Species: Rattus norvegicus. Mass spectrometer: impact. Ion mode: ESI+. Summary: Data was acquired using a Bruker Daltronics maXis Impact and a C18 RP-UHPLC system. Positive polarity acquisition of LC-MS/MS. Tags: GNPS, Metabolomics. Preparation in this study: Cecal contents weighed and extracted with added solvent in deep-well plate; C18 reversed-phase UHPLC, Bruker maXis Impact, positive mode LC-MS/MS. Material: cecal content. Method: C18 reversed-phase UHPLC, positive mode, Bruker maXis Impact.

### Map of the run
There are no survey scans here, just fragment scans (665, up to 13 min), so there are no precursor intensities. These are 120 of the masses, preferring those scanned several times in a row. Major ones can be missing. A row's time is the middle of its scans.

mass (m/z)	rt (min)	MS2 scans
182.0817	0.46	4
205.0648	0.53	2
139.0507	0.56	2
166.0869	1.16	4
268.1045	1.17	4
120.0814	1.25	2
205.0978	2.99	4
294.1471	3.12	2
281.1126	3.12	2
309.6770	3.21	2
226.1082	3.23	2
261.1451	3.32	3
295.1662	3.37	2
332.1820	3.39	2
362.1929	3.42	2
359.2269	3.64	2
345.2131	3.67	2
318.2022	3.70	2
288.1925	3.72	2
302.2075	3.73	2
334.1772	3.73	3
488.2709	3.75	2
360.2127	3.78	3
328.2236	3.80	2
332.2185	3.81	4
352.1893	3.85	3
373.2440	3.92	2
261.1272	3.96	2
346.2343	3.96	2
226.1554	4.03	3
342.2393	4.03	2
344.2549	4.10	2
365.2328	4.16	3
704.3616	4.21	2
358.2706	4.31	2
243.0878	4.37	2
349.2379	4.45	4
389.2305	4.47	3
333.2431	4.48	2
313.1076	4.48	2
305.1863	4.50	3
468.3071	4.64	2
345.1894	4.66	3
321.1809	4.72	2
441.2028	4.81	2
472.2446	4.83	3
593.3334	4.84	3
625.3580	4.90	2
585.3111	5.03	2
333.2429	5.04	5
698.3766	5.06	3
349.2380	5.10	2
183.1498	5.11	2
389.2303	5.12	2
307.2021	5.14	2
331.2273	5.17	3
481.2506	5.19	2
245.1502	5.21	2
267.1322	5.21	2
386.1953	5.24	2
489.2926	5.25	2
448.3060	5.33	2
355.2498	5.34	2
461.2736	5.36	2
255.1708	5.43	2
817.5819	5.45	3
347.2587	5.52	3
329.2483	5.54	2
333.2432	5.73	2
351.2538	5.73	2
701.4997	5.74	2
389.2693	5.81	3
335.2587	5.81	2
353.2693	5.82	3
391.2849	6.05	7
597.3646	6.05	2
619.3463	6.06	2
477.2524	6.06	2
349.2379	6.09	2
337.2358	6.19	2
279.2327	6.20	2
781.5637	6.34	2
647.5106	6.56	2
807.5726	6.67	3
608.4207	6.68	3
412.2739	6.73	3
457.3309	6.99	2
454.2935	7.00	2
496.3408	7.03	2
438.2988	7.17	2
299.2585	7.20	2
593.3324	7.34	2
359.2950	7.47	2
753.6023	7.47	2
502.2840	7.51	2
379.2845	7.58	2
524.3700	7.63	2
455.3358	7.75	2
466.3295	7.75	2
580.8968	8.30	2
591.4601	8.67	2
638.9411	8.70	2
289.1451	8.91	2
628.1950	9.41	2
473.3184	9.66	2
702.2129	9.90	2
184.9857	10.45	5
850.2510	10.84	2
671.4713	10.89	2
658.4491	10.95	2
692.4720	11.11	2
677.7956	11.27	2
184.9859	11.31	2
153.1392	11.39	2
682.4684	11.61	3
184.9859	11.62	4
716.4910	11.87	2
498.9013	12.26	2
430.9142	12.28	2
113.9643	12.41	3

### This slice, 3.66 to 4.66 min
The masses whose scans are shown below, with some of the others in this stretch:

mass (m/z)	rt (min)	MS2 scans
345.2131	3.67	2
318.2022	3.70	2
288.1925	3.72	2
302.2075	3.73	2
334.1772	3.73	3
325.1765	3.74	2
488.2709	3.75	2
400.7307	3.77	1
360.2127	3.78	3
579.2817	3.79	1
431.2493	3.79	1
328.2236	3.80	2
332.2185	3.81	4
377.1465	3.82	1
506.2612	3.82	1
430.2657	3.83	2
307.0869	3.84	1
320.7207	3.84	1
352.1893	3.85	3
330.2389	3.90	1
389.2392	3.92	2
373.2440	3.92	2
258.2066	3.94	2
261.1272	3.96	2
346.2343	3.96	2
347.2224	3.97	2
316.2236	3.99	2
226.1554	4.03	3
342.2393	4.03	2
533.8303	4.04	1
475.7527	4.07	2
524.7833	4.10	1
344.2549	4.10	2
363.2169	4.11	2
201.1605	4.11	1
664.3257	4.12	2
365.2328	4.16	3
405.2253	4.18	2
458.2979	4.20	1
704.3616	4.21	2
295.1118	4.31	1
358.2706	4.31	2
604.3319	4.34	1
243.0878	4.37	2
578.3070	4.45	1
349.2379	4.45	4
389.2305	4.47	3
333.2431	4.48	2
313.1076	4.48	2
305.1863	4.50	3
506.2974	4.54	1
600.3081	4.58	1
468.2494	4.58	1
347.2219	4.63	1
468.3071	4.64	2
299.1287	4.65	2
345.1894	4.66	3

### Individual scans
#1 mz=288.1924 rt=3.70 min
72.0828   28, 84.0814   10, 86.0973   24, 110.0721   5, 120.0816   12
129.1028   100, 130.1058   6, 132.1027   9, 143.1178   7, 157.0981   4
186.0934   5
Ion C13H26N3O4+, likely [M+H]+ of C13H25N3O4; structure open.
Chance of each structure for C13H25N3O4 [M+H]+: Gly-Val-Ile, CCC(C)C(NC(=O)C(NC(=O)CN)C(C)C)C(=O)O 0.09 | Gly-Val-Leu, CC(C)CC(NC(=O)C(NC(=O)CN)C(C)C)C(=O)O 0.07 | other 0.84
Assigned peaks: 157.0981 = C7H13N2O2+ | 143.1178 = C7H15N2O+ | 132.1027 = C6H14NO2+ | 129.1028 = C6H13N2O+ | 120.0816 = C8H10N+ | 110.0721 = C5H8N3+ | 86.0973 = C5H12N+ | 84.0814 = C5H10N+

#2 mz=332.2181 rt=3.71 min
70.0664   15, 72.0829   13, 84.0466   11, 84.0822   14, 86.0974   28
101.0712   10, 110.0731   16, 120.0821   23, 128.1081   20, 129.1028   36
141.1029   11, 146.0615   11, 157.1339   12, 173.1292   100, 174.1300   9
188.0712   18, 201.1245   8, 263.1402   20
Ion C15H30N3O5+, likely [M+H]+ of C15H29N3O5; structure open.
Chance of each structure for C15H29N3O5 [M+H]+: Thr-Val-Ile, CCC(C)C(NC(=O)C(NC(=O)C(N)C(C)O)C(C)C)C(=O)O 0.19 | Thr-Val-Leu, CC(C)CC(NC(=O)C(NC(=O)C(N)C(C)O)C(C)C)C(=O)O 0.17 | other 0.64
Assigned peaks: 201.1245 = C9H17N2O3+ | 173.1292 = C8H17N2O2+ | 157.1339 = C8H17N2O+ | 146.0615 = C9H8NO+ | 141.1029 = C7H13N2O+ | 129.1028 = C6H13N2O+ | 128.1081 = C7H14NO+ | 120.0821 = C8H10N+ | 101.0712 = C4H9N2O+ | 86.0974 = C5H12N+ | 70.0664 = C4H8N+

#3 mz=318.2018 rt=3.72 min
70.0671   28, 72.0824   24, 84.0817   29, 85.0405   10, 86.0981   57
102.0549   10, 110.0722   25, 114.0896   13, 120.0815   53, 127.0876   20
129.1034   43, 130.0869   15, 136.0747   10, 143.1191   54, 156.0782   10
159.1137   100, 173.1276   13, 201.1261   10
Ion C14H28N3O5+, likely [M+H]+ of C14H27N3O5; structure open. This scan alone may not settle the call.
Chance of each structure for C14H27N3O5 [M+H]+: Ser-Val-Ile, CCC(C)C(NC(=O)C(NC(=O)C(N)CO)C(C)C)C(=O)O 0.16 | Ser-Val-Leu, CC(C)CC(NC(=O)C(NC(=O)C(N)CO)C(C)C)C(=O)O 0.12 | Ser-Leu-Val, CC(C)CC(NC(=O)C(N)CO)C(=O)NC(C(=O)O)C(C)C 0.05 | other 0.67
Assigned peaks: 201.1261 = C12H15N3+• | 159.1137 = C7H15N2O2+ | 156.0782 = C6H10N3O2+ | 143.1191 = C7H15N2O+ | 130.0869 = C6H12NO2+ | 129.1034 = C6H13N2O+ | 127.0876 = C6H11N2O+ | 120.0815 = C8H10N+ | 110.0722 = C5H8N3+ | 102.0549 = C4H8NO2+ | 85.0405 = C3H5N2O+ | 84.0817 = C5H10N+

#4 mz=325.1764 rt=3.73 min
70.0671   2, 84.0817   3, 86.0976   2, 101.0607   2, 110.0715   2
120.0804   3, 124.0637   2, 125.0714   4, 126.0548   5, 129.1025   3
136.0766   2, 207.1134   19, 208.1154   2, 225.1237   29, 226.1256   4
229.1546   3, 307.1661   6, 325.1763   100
Ion C16H25N2O5+, likely [M+H]+ of C16H24N2O5; structure open. This scan alone may not settle the call.
Assigned peaks: 325.1763 = precursor | 307.1661 = C16H23N2O4+ (loss of H2O) | 229.1546 = C11H21N2O3+ (loss of C5H4O2) | 225.1237 = C11H17N2O3+ | 207.1134 = C11H15N2O2+ | 136.0766 = C8H10NO+ | 129.1025 = C6H13N2O+ | 126.0548 = C6H8NO2+ | 125.0714 = C6H9N2O+ | 120.0804 = C8H10N+ | 101.0607 = C5H9O2+ | 86.0976 = C5H12N+ | 84.0817 = C5H10N+

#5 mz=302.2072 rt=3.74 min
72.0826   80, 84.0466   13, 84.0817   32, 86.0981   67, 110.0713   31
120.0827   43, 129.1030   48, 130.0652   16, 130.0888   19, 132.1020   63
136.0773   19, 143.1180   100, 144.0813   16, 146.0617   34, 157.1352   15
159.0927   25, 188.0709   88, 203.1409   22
Ion C14H28N3O4+, likely [M+H]+ of C14H27N3O4; structure open. This scan alone may not settle the call.
Chance of each structure for C14H27N3O4 [M+H]+: Ala-Ile-Val, CCC(C)C(NC(=O)C(C)N)C(=O)NC(C(=O)O)C(C)C 0.07 | Ala-Val-Ile, CCC(C)C(NC(=O)C(NC(=O)C(C)N)C(C)C)C(=O)O 0.05 | other 0.88
Assigned peaks: 203.1409 = C9H19N2O3+ (loss of C5H9NO) | 159.0927 = C10H11N2+ | 157.1352 = C8H17N2O+ | 144.0813 = C10H10N+ | 143.1180 = C7H15N2O+ | 132.1020 = C6H14NO2+ | 130.0652 = C9H8N+ | 129.1030 = C6H13N2O+ | 110.0713 = C5H8N3+ | 84.0817 = C5H10N+

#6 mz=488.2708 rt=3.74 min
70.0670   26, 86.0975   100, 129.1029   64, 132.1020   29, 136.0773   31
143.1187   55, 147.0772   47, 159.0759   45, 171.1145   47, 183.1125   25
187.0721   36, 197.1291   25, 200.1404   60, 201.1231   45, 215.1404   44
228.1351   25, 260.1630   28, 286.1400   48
Ion C21H38N5O8+, likely [M+H]+ of C21H37N5O8; structure open. This scan alone may not settle the call.
Assigned peaks: 286.1400 = C12H20N3O5+ | 228.1351 = C10H18N3O3+ | 215.1404 = C10H19N2O3+ | 200.1404 = C9H18N3O2+ | 197.1291 = C10H17N2O2+ | 187.0721 = C7H11N2O4+ | 183.1125 = C7H13N5O+• | 147.0772 = C5H11N2O3+ | 143.1187 = C7H15N2O+ | 136.0773 = C8H10NO+ | 132.1020 = C6H14NO2+ | 129.1029 = C6H13N2O+ | 86.0975 = C5H12N+

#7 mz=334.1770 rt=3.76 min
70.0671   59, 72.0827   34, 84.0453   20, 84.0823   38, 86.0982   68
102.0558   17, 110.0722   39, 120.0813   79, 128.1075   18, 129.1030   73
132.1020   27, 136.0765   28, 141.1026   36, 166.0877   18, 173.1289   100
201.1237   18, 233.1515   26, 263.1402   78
[M+H]+ of C17H23N3O4; a weak lead is Ala-Pro-Phe, CC(N)C(=O)N1CCCC1C(=O)NC(Cc1ccccc1)C(=O)O or something close to it.
Chance of each structure for C17H23N3O4 [M+H]+: Ala-Pro-Phe, CC(N)C(=O)N1CCCC1C(=O)NC(Cc1ccccc1)C(=O)O 0.35 | Ala-Phe-Pro, CC(N)C(=O)NC(Cc1ccccc1)C(=O)N1CCCC1C(=O)O 0.04 | other 0.61
Assigned peaks: 263.1402 = C14H19N2O3+ (loss of C3H5NO) | 201.1237 = C9H17N2O3+ | 173.1289 = C8H17N2O2+ | 166.0877 = C9H12NO2+ | 141.1026 = C7H13N2O+ | 136.0765 = C8H10NO+ | 132.1020 = C6H14NO2+ | 129.1030 = C6H13N2O+ | 128.1075 = C7H14NO+ | 120.0813 = C8H10N+ | 110.0722 = C5H8N3+ | 102.0558 = C4H8NO2+ | 84.0453 = C4H6NO+

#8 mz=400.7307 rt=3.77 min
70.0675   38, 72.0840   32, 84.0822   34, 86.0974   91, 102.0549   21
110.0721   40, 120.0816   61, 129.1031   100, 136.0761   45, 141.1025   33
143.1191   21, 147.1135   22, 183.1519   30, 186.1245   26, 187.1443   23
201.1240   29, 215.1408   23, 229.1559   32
By mass alone: 147.1135 C6H15N2O2+, 143.1191 C7H15N2O+, 129.1031 C6H13N2O+, 120.0816 C8H10N+, 102.0549 C4H8NO2+, 86.0974 C5H12N+. Often a marker: 120.0816 (phenylalanine immonium), 86.0974 (leucine or isoleucine immonium); isomers are possible. Formula: undetermined. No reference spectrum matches.

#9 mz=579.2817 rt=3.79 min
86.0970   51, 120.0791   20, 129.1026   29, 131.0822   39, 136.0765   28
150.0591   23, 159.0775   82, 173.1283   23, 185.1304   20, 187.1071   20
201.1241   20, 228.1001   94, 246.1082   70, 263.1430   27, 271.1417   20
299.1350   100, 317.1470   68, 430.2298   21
Tentative composition C23H43N6O9S+. This scan alone may not settle the call.
Assigned peaks: 317.1470 = C12H21N4O6+ | 271.1417 = C11H19N4O4+ | 201.1241 = C9H17N2O3+ | 173.1283 = C8H17N2O2+ | 159.0775 = C6H11N2O3+ | 150.0591 = C5H12NO2S+ | 136.0765 = C8H10NO+ | 131.0822 = C5H11N2O2+ | 129.1026 = C6H13N2O+ | 86.0970 = C5H12N+

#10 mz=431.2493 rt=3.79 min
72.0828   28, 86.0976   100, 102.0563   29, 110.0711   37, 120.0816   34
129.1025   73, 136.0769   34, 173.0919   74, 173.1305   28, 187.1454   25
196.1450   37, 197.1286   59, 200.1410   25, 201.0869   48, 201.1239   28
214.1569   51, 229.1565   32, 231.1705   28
By mass alone: 173.0919 C7H13N2O3+, 136.0769 C8H10NO+, 120.0816 C8H10N+, 110.0711 C5H8N3+, 86.0976 C5H12N+. Often a marker: 136.0769 (tyrosine immonium), 120.0816 (phenylalanine immonium), 110.0711 (histidine immonium); isomers are possible. Formula: undetermined. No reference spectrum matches.

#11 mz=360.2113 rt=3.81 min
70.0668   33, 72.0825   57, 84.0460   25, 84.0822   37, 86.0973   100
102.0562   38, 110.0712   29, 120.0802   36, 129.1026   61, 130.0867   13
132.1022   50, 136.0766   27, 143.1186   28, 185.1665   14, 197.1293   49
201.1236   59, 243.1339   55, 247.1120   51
Ion C16H30N3O6+, likely [M+H]+ of C16H29N3O6; structure open. This scan alone may not settle the call.
Chance of each structure for C16H29N3O6 [M+H]+: Glu-Val-Leu, CC(C)CC(NC(=O)C(NC(=O)C(N)CCC(=O)O)C(C)C)C(=O)O 0.09 | Glu-Leu-Val, CC(C)CC(NC(=O)C(N)CCC(=O)O)C(=O)NC(C(=O)O)C(C)C 0.07 | Glu-Val-Ile, CCC(C)C(NC(=O)C(NC(=O)C(N)CCC(=O)O)C(C)C)C(=O)O 0.03 | Glu-Ile-Val, CCC(C)C(NC(=O)C(N)CCC(=O)O)C(=O)NC(C(=O)O)C(C)C 0.03 | other 0.78
Assigned peaks: 243.1339 = C11H19N2O4+ | 201.1236 = C9H17N2O3+ | 197.1293 = C10H17N2O2+ | 185.1665 = C10H21N2O+ | 143.1186 = C7H15N2O+ | 136.0766 = C8H10NO+ | 132.1022 = C6H14NO2+ | 130.0867 = C6H12NO2+ | 129.1026 = C6H13N2O+ | 110.0712 = C5H8N3+ | 102.0562 = C4H8NO2+ | 86.0973 = C5H12N+

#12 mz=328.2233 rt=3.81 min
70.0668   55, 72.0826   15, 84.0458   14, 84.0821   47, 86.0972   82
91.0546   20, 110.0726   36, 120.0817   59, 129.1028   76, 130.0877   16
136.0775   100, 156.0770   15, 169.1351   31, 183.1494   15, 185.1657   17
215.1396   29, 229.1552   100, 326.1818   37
Ion C16H30N3O4+, likely [M+H]+ of C16H29N3O4; structure open.
Chance of each structure for C16H29N3O4 [M+H]+: Diprotin B, CC(C)CC(NC(=O)C1CCCN1C(=O)C(N)C(C)C)C(=O)O 0.15 | CCC(C)C(NC(=O)C1CCCN1C(=O)C(N)C(C)C)C(=O)O 0.11 | other 0.74
Assigned peaks: 229.1552 = C11H21N2O3+ (loss of C5H9NO) | 215.1396 = C10H19N2O3+ | 185.1657 = C10H21N2O+ | 183.1494 = C10H19N2O+ | 169.1351 = C9H17N2O+ | 156.0770 = C6H10N3O2+ | 130.0877 = C6H12NO2+ | 129.1028 = C6H13N2O+ | 120.0817 = C8H10N+ | 110.0726 = C5H8N3+ | 91.0546 = C7H7+ | 86.0972 = C5H12N+ | 84.0821 = C5H10N+

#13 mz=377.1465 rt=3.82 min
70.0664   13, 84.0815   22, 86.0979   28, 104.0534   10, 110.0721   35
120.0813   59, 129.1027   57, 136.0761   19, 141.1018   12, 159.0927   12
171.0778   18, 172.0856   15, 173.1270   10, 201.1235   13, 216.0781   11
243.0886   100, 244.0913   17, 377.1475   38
Tentatively Riboflavin, Cc1cc2nc3c(=O)[nH]c(=O)nc-3n(CC(O)C(O)C(O)CO)c2cc1C (C17H20N4O6, [M+H]+). Class: Pteridines and derivatives.
Chance of each structure for C17H20N4O6 [M+H]+: Riboflavin, Cc1cc2nc3c(=O)[nH]c(=O)nc-3n(CC(O)C(O)C(O)CO)c2cc1C 0.60 | Cc1cc2nc3[nH]c(=O)n(CC(O)C(O)C(O)CO)c(=O)c3nc2cc1C 0.09 | Cc1cc2nc(-c3nnco3)c(=O)n(CC(O)C(O)C(O)CO)c2cc1C 0.08 | Cc1cccc2c1nc1c(=O)n(C)c(=O)nc-1n2CC(O)C(O)C(O)CO 0.06 | other 0.17
Assigned peaks: 377.1475 = precursor | 216.0781 = C11H10N3O2+ | 201.1235 = C9H17N2O3+ | 171.0778 = C7H11N2O3+ | 159.0927 = C10H11N2+ | 136.0761 = C8H10NO+ | 129.1027 = C6H13N2O+ | 120.0813 = C8H10N+ | 110.0721 = C5H8N3+ | 84.0815 = C5H10N+ | 70.0664 = C4H8N+

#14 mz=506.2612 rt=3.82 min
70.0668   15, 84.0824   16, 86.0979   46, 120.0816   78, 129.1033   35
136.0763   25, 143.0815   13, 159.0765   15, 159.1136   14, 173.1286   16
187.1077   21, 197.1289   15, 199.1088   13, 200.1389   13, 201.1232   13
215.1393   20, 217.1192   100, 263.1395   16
Ion C24H36N5O7+, likely [M+H]+ of C24H35N5O7; structure open.
Chance of each structure for C24H35N5O7 [M+H]+: CC(N)C(=O)NC(C)C(=O)NC(Cc1ccccc1)C(=O)N1CCCC1C(=O)NC(C(=O)O)C(C)O (in silico) 0.07 | CC(NC(=O)C(N)Cc1ccccc1)C(=O)NC(C)C(=O)N1CCCC1C(=O)NC(C(=O)O)C(C)O (in silico) 0.04 | other 0.89
Assigned peaks: 263.1395 = C14H19N2O3+ | 217.1192 = C9H17N2O4+ | 215.1393 = C10H19N2O3+ | 199.1088 = C9H15N2O3+ | 197.1289 = C10H17N2O2+ | 187.1077 = C8H15N2O3+ | 173.1286 = C8H17N2O2+ | 159.1136 = C7H15N2O2+ | 159.0765 = C6H11N2O3+ | 143.0815 = C6H11N2O2+ | 136.0763 = C8H10NO+ | 129.1033 = C6H13N2O+ | 120.0816 = C8H10N+

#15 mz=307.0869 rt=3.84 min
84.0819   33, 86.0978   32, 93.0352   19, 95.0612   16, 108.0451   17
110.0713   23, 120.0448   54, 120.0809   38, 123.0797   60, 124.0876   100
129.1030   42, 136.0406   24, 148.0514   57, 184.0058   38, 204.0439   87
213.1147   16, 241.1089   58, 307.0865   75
Tentatively Cc1cc(C)nc(NS(=O)(=O)c2ccc(NC=O)cc2)n1 (C13H14N4O3S, [M+H]+).
Chance of each structure for C13H14N4O3S [M+H]+: Cc1cc(C)nc(NS(=O)(=O)c2ccc(NC=O)cc2)n1 0.69 | other 0.31
Assigned peaks: 307.0865 = precursor | 241.1089 = C13H13N4O+ (loss of H2O2S) | 213.1147 = C12H13N4+ (loss of CH2O3S) | 184.0058 = C5H4N4O2S+• | 148.0514 = C7H6N3O+ | 136.0406 = C7H6NO2+ | 124.0876 = C6H10N3+ | 123.0797 = C6H9N3+• | 120.0809 = C8H10N+ | 120.0448 = C7H6NO+ | 110.0713 = C5H8N3+ | 108.0451 = C6H6NO+ | 95.0612 = C5H7N2+ | 84.0819 = C5H10N+

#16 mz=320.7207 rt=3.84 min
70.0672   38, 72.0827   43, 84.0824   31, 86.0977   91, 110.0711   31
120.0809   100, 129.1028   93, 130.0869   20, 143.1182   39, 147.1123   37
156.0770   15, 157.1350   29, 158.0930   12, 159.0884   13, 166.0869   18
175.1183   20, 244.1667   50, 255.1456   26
By mass alone: 120.0809 C8H10N+, 110.0711 C5H8N3+. Often a marker: 120.0809 (phenylalanine immonium), 110.0711 (histidine immonium); isomers are possible. Formula: undetermined. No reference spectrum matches.

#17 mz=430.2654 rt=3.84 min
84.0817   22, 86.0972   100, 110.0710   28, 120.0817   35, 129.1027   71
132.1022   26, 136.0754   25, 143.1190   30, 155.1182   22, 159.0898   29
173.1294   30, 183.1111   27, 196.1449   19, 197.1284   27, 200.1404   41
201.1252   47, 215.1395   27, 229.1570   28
Tentative composition C19H36N5O6+. The call may need more than this one scan.
Assigned peaks: 215.1395 = C10H19N2O3+ | 201.1252 = C9H17N2O3+ | 200.1404 = C9H18N3O2+ | 196.1449 = C10H18N3O+ | 173.1294 = C8H17N2O2+ | 155.1182 = C8H15N2O+ | 143.1190 = C7H15N2O+ | 136.0754 = C8H10NO+ | 132.1022 = C6H14NO2+ | 129.1027 = C6H13N2O+ | 120.0817 = C8H10N+ | 110.0710 = C5H8N3+ | 86.0972 = C5H12N+ | 84.0817 = C5H10N+

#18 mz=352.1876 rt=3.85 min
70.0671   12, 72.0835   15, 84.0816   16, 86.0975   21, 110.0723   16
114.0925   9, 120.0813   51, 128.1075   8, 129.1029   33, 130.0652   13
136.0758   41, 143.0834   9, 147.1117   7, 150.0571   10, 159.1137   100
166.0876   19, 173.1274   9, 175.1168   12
Ion C17H26N3O5+, likely [M+H]+ of C17H25N3O5; structure open.
Assigned peaks: 166.0876 = C9H12NO2+ | 159.1137 = C7H15N2O2+ | 136.0758 = C8H10NO+ | 130.0652 = C9H8N+ | 129.1029 = C6H13N2O+ | 128.1075 = C7H14NO+ | 120.0813 = C8H10N+ | 114.0925 = C6H12NO+ | 110.0723 = C5H8N3+ | 86.0975 = C5H12N+ | 84.0816 = C5H10N+

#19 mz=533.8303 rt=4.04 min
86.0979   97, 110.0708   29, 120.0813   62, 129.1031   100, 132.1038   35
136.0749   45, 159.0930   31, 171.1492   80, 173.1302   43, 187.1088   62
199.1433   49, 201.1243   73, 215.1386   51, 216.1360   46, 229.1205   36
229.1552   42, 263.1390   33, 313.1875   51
By mass alone: 129.1031 C6H13N2O+, 120.0813 C8H10N+. Often a marker: 120.0813 (phenylalanine immonium); isomers are possible. Formula: undetermined. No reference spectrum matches.

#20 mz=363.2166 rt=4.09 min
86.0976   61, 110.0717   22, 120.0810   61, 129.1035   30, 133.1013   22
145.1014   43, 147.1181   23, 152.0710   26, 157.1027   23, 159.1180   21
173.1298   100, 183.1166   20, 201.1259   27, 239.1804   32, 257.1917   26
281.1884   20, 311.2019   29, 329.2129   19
By mass alone: 159.1180 C12H15+, 157.1027 C12H13+, 147.1181 C11H15+, 145.1014 C11H13+, 133.1013 C10H13+, 129.1035 C6H13N2O+, 120.0810 C8H10N+, 110.0717 C5H8N3+, 86.0976 C5H12N+. Often a marker: 120.0810 (phenylalanine immonium), 110.0717 (histidine immonium), 86.0976 (leucine or isoleucine immonium); isomers are possible. Formula: undetermined. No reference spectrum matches.

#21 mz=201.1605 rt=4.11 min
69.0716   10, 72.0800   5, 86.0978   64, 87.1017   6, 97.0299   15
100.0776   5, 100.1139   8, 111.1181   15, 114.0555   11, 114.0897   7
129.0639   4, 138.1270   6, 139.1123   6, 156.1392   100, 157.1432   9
Tentative composition C10H21N2O2+. The call may need more than this one scan.
Assigned peaks: 156.1392 = C9H18NO+ (loss of CH3NO) | 139.1123 = C9H15O+ (loss of CH6N2O) | 114.0555 = C5H8NO2+ (loss of C5H13N) | 111.1181 = C8H15+ (loss of C2H6N2O2) | 86.0978 = C5H12N+

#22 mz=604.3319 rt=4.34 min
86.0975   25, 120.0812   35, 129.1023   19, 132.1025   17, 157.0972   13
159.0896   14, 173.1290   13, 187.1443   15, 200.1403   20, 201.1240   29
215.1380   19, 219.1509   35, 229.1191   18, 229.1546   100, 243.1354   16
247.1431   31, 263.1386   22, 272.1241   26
Tentative composition C30H46N5O8+. This scan alone may not settle the call.
Assigned peaks: 272.1241 = C11H18N3O5+ | 243.1354 = C11H19N2O4+ | 229.1191 = C10H17N2O4+ | 219.1509 = C13H19N2O+ | 201.1240 = C9H17N2O3+ | 200.1403 = C9H18N3O2+ | 187.1443 = C9H19N2O2+ | 173.1290 = C8H17N2O2+ | 157.0972 = C7H13N2O2+ | 132.1025 = C6H14NO2+ | 129.1023 = C6H13N2O+ | 120.0812 = C8H10N+ | 86.0975 = C5H12N+

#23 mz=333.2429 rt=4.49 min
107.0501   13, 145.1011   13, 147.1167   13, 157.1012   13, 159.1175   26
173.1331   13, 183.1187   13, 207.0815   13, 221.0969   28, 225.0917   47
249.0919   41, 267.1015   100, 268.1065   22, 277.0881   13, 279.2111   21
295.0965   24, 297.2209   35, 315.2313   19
Ion C21H33O3+, likely [M+H]+ of C21H32O3; structure open. Much of the strong signal is not assigned to this ion.

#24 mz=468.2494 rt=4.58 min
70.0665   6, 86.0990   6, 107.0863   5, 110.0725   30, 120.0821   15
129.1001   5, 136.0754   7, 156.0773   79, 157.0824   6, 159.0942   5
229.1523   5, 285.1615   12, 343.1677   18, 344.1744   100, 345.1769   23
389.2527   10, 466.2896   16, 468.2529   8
By mass alone: 156.0773 C6H10N3O2+, 120.0821 C8H10N+, 107.0863 C8H11+. Formula: undetermined. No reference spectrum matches.

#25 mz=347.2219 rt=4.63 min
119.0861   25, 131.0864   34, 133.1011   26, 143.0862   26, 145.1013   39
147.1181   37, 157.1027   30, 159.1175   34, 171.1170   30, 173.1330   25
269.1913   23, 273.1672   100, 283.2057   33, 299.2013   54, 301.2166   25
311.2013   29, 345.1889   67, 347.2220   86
The ion is C21H31O4+.
Chance of each structure: CC12CCC(O)CC1=CCC1C2CCC2(C)C1CC1OC12C(=O)CO as [M+H]+ 0.29 | 11beta,17alpha,21-Trihydroxypregnenolone, CC12CCC(O)CC1=CCC1C2C(O)CC2(C)C1CCC2(O)C(=O)CO as [M+H-H2O]+ 0.05 | CC1OC(=O)C23CCC4C(CC=C5CC(O)CCC54C)C2(O)CCC13 as [M+H]+ 0.04 | other 0.62
Assigned peaks: 347.2220 = precursor | 311.2013 = C21H27O2+ (loss of 2 H2O) | 301.2166 = C20H29O2+ (loss of CH2O2) | 299.2013 = C20H27O2+ (loss of CH4O2) | 283.2057 = C20H27O+ (loss of CH2O2 + H2O) | 269.1913 = C19H25O+ (loss of C2H6O3) | 173.1330 = C13H17+ | 171.1170 = C13H15+ | 159.1175 = C12H15+ | 157.1027 = C12H13+ | 147.1181 = C11H15+ | 145.1013 = C11H13+ | 143.0862 = C11H11+ | 133.1011 = C10H13+ | 131.0864 = C10H11+ | 119.0861 = C9H11+

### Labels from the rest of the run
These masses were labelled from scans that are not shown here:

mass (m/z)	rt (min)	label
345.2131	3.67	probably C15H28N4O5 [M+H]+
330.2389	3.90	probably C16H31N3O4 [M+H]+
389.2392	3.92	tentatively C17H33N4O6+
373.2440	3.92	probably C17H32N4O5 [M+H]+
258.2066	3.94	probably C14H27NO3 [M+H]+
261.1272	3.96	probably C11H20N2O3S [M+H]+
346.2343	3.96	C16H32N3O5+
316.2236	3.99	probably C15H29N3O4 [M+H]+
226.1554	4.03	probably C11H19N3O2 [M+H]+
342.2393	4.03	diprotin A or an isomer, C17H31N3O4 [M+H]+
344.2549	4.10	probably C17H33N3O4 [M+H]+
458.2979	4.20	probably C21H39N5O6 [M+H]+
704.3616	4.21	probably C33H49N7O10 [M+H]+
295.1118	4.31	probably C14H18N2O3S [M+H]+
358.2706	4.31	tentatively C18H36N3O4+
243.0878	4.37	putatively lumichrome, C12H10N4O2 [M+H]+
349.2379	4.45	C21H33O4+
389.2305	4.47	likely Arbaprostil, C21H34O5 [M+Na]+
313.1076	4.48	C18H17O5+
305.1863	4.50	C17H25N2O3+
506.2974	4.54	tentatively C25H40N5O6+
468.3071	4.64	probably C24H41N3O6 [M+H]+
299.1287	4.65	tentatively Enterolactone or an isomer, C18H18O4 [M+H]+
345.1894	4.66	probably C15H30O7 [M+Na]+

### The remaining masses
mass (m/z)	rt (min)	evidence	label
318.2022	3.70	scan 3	probably C14H27N3O5 [M+H]+
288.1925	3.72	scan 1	probably C13H25N3O4 [M+H]+
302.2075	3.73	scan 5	probably C14H27N3O4 [M+H]+
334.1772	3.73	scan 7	tentatively Ala-Pro-Phe or an isomer, C17H23N3O4 [M+H]+
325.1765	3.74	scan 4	probably C16H24N2O5 [M+H]+
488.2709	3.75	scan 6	probably C21H37N5O8 [M+H]+
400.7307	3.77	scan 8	unassigned
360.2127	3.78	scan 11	probably C16H29N3O6 [M+H]+
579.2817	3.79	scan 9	tentatively C23H43N6O9S+
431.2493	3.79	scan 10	unassigned
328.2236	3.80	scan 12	probably C16H29N3O4 [M+H]+
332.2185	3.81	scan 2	probably C15H29N3O5 [M+H]+
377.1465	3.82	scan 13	tentatively Riboflavin, C17H20N4O6 [M+H]+
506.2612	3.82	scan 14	probably C24H35N5O7 [M+H]+
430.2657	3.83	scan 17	tentatively C19H36N5O6+
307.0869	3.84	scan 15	tentatively Cc1cc(C)nc(NS(=O)(=O)c2ccc(NC=O)cc2)n1, C13H14N4O3S [M+H]+
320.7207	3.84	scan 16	unassigned
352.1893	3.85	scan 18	probably C17H25N3O5 [M+H]+
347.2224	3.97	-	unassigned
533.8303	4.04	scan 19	unassigned
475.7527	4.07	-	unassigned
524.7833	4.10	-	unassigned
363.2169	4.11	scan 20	unassigned
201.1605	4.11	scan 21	tentatively C10H21N2O2+
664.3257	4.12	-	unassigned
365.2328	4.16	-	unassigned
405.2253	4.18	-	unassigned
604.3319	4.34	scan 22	tentatively C30H46N5O8+
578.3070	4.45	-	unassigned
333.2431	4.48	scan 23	probably C21H32O3 [M+H]+ (the spectrum may be mixed)
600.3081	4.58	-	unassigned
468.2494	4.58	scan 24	unassigned
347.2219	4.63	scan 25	C21H31O4+